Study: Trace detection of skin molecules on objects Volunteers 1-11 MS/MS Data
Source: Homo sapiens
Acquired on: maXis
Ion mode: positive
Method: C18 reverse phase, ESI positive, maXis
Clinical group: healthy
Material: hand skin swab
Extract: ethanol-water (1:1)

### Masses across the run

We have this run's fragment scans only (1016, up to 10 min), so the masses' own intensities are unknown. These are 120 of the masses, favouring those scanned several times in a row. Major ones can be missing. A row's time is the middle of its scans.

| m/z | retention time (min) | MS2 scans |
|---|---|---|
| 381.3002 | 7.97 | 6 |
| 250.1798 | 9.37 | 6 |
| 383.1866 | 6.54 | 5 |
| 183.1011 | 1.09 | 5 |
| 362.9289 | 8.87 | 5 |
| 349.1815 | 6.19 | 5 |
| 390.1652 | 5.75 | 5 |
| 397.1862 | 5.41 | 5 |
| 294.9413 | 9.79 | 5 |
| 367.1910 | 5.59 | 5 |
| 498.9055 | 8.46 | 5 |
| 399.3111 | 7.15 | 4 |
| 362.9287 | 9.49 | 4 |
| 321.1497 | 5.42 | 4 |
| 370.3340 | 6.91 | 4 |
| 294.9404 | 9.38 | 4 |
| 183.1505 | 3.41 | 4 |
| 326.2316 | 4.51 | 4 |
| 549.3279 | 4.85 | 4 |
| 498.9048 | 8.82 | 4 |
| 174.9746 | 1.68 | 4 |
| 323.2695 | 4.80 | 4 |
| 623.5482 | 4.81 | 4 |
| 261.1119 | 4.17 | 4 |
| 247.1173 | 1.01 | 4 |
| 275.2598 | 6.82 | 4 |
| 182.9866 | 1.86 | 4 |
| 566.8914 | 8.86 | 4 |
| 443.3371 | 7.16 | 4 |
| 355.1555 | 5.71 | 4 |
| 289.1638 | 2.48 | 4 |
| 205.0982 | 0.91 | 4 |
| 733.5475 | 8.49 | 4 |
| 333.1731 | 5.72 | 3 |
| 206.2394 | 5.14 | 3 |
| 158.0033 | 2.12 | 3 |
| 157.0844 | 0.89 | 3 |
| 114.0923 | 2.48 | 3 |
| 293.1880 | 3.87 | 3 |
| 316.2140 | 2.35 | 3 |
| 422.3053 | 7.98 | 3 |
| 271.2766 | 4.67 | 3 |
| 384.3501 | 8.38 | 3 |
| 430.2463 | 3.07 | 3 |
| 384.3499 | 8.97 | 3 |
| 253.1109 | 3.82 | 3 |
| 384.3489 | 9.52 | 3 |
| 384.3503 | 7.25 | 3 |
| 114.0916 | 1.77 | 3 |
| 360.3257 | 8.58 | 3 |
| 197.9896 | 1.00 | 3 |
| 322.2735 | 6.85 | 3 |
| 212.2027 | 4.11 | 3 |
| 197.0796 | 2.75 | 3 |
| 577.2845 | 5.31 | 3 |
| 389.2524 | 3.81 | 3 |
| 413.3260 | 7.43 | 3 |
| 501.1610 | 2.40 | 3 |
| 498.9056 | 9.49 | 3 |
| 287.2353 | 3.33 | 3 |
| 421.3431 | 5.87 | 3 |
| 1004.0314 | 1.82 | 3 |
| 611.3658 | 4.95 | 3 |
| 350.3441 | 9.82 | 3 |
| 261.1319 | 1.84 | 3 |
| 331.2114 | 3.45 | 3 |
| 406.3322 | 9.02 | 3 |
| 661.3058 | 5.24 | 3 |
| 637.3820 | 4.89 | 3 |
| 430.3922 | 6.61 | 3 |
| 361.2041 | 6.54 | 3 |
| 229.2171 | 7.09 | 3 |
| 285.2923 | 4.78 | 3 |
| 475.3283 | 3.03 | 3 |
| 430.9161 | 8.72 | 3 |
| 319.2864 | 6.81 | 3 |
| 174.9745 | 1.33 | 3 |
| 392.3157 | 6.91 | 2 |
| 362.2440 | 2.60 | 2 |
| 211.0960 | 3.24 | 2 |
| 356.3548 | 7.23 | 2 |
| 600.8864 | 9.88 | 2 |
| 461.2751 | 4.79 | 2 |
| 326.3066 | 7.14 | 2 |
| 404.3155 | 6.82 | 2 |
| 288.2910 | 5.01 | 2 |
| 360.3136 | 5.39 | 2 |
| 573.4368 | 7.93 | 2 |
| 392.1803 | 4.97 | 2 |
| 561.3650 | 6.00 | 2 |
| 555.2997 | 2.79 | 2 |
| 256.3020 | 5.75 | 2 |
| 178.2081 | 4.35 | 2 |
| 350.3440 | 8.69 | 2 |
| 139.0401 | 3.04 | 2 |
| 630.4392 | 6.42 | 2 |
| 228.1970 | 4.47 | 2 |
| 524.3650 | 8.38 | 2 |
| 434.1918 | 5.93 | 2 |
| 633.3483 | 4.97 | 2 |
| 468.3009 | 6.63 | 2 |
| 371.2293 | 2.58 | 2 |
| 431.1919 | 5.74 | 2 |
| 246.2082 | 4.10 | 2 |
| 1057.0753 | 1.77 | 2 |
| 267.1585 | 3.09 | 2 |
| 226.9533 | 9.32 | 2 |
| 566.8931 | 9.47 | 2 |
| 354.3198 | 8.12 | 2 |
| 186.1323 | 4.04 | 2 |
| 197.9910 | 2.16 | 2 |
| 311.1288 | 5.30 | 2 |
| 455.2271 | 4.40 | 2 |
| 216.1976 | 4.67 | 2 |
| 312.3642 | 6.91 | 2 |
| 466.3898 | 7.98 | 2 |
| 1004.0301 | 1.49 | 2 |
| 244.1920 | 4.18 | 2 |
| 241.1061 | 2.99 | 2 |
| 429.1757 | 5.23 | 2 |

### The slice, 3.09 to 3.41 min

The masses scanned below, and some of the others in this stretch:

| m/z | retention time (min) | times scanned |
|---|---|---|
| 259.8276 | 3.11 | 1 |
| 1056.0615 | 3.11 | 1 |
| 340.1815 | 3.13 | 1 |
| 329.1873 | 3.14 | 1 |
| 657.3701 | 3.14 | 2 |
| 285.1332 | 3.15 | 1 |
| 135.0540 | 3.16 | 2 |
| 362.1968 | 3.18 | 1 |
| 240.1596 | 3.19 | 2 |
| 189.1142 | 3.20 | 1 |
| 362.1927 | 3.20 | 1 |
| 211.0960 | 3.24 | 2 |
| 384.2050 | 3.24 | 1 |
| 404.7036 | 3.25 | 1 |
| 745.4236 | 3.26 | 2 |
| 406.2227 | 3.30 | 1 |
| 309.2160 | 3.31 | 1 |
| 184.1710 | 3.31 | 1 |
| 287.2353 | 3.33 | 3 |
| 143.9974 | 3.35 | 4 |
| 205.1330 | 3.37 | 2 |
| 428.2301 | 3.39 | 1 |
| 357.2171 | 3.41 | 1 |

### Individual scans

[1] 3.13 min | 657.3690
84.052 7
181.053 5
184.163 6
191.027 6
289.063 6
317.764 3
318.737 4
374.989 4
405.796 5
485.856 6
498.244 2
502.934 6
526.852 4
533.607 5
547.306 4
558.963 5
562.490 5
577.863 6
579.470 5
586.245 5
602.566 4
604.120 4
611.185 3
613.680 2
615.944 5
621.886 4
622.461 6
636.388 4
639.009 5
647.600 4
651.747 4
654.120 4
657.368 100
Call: Ion formula probably C28H58NaO15+. Another ion of the same compound would help confirm this.

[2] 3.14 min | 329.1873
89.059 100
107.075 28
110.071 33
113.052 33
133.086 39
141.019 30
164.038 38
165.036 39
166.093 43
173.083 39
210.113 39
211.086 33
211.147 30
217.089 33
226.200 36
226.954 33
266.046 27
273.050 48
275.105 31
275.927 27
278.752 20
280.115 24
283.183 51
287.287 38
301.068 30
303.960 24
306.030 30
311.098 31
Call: Formula: undetermined. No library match.

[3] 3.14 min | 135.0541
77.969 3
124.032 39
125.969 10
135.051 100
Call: Ion formula probably C5H8N2NaO+. Another ion of the same compound would help confirm this.

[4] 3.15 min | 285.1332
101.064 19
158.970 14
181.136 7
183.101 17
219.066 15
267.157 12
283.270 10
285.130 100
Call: Ion formula probably C12H22NaO6+. Another ion of the same compound would help confirm this.

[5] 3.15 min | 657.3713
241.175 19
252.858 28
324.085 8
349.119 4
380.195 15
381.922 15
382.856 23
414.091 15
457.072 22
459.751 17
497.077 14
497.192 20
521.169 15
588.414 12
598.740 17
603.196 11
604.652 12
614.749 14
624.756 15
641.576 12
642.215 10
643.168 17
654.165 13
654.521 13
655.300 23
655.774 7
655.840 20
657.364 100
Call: Ion formula probably C28H58NaO15+. Another ion of the same compound would help confirm this. Some main peaks are unassigned, so the spectrum may be mixed.

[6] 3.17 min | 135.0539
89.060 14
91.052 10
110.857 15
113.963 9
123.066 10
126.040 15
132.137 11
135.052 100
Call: Ion formula probably C5H8N2NaO+. Another ion of the same compound would help confirm this.

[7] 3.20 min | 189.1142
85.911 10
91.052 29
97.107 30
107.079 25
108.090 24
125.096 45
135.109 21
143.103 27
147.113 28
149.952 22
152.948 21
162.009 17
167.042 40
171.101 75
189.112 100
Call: Likely formula C9H16O4 ([M+H]+, ion C9H17O4+).

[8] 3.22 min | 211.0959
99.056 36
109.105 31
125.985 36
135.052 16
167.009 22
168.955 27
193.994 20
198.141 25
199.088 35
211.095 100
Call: Elutes with scan 7, and together they fit one molecule, C9H16O4, as [M+H]+ there and [M+Na]+ here. The ion is then C9H16NaO4+.

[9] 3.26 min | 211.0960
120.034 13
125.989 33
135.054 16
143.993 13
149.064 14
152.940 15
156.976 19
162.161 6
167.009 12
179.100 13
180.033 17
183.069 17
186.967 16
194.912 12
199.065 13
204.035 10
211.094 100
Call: Elutes with scan 7, and the two masses fit one molecule, C9H16O4, as [M+H]+ there and [M+Na]+ here. So this ion is probably C9H16NaO4+.

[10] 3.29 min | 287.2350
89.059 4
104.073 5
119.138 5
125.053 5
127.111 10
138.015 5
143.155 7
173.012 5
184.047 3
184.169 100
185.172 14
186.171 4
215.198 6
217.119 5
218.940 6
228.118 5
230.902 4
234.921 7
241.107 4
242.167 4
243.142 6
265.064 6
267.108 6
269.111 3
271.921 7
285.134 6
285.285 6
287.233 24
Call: Ion formula probably C15H31N2O3+.
Peak assignments: 287.233: precursor; 184.169: C11H22NO+ (loss of C4H9NO2); 127.111: C8H15O+ (loss of C7H16N2O2)

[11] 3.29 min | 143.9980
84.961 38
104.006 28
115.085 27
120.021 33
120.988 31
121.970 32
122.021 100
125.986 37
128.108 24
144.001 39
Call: Neutral losses: H2O to 125.986. Formula: undetermined. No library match.

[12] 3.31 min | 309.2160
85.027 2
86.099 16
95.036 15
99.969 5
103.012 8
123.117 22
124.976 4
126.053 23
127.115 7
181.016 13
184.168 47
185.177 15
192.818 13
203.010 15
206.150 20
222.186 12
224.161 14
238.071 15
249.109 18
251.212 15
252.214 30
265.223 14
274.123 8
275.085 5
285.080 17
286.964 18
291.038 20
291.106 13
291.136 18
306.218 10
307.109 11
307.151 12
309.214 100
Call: Composition C15H30N2NaO3+; not identified further. Another ion of the same compound would help confirm this.

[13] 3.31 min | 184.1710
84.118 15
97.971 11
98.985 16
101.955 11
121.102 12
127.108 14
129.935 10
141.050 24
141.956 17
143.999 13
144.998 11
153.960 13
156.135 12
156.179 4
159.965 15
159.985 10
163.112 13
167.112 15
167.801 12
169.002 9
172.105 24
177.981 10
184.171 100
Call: Ion formula probably C11H22NO+. The call may need more than this one scan. Some main peaks are unassigned, so the spectrum may be mixed.

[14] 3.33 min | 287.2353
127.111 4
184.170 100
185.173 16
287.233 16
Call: [M+H]+ of C15H30N2O3, probably carboxymethyl-dimethyl-[3-(octanoylamino)propyl]azanium, CCCCCCCC(=O)NCCC[N+](C)(C)CC(=O)[O-].
Possible structures for C15H30N2O3 [M+H]+ (probability): carboxymethyl-dimethyl-[3-(octanoylamino)propyl]azanium, CCCCCCCC(=O)NCCC[N+](C)(C)CC(=O)[O-] (0.82); none of these (0.18)
Peak assignments: 287.233: precursor; 184.170: C11H22NO+ (*CCCNC(=O)CCCCCCC)

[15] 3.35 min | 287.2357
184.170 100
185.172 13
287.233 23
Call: Ranked ion formulas (unconfirmed): C15H31N2O3+, score 0.40. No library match.

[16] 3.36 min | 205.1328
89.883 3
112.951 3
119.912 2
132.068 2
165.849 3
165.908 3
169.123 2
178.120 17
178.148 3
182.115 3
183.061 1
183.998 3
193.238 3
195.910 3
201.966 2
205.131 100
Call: Ion formula probably C10H18N2NaO+. A better scan would help confirm this.

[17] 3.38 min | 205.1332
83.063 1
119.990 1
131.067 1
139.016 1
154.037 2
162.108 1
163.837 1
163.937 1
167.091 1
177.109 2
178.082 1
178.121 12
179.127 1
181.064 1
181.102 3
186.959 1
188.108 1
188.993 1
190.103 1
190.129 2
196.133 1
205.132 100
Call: Ion formula probably C10H18N2NaO+. A better scan would help confirm this.

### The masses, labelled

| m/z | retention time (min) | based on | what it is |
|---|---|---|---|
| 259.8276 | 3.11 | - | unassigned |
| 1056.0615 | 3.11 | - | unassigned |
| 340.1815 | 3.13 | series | likely a PEG-type polymer or detergent, one of a series 44.026 Da apart in neutral mass |
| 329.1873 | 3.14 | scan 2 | unassigned |
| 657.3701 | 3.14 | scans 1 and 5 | tentatively C28H58NaO15+ |
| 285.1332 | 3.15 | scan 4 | tentatively C12H22NaO6+ |
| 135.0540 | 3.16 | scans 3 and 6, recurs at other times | tentatively C5H8N2NaO+ (perhaps background, or a peak's tail) |
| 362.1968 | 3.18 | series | likely a PEG-type polymer or detergent, one of a series 44.026 Da apart in neutral mass |
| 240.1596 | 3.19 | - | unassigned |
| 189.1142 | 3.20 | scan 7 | probably C9H16O4 [M+H]+ |
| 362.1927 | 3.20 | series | likely a PEG-type polymer or detergent, one of a series 44.026 Da apart in neutral mass |
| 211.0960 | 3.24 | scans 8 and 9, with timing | probably [M+Na]+ of the molecule that gives 189.1142 (C9H16O4) |
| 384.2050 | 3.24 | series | likely a PEG-type polymer or detergent, one of a series 44.026 Da apart in neutral mass |
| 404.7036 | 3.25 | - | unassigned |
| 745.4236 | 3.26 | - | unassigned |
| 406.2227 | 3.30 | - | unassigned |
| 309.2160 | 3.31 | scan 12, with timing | probably [M+Na]+ of the molecule that gives 287.2353 (C15H30N2O3), usually a lab contaminant |
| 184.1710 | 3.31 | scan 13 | tentatively C11H22NO+ (the spectrum may be mixed) |
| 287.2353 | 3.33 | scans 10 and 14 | likely carboxymethyl-dimethyl-[3-(octanoylamino)propyl]azanium, C15H30N2O3 [M+H]+, usually a lab contaminant |
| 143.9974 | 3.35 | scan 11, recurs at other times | unassigned (perhaps background, or a peak's tail) |
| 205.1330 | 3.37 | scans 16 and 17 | tentatively C10H18N2NaO+ |
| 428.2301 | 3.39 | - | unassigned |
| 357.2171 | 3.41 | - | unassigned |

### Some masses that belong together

- At 3.20 min, 2 masses probably come from one molecule, C9H16O4: 189.1142 [M+H]+ and 211.0960 [M+Na]+.
- At 3.33 min, 2 masses probably come from one molecule, likely carboxymethyl-dimethyl-[3-(octanoylamino)propyl]azanium (C15H30N2O3), usually a lab contaminant: 287.2353 [M+H]+ and 309.2160 [M+Na]+.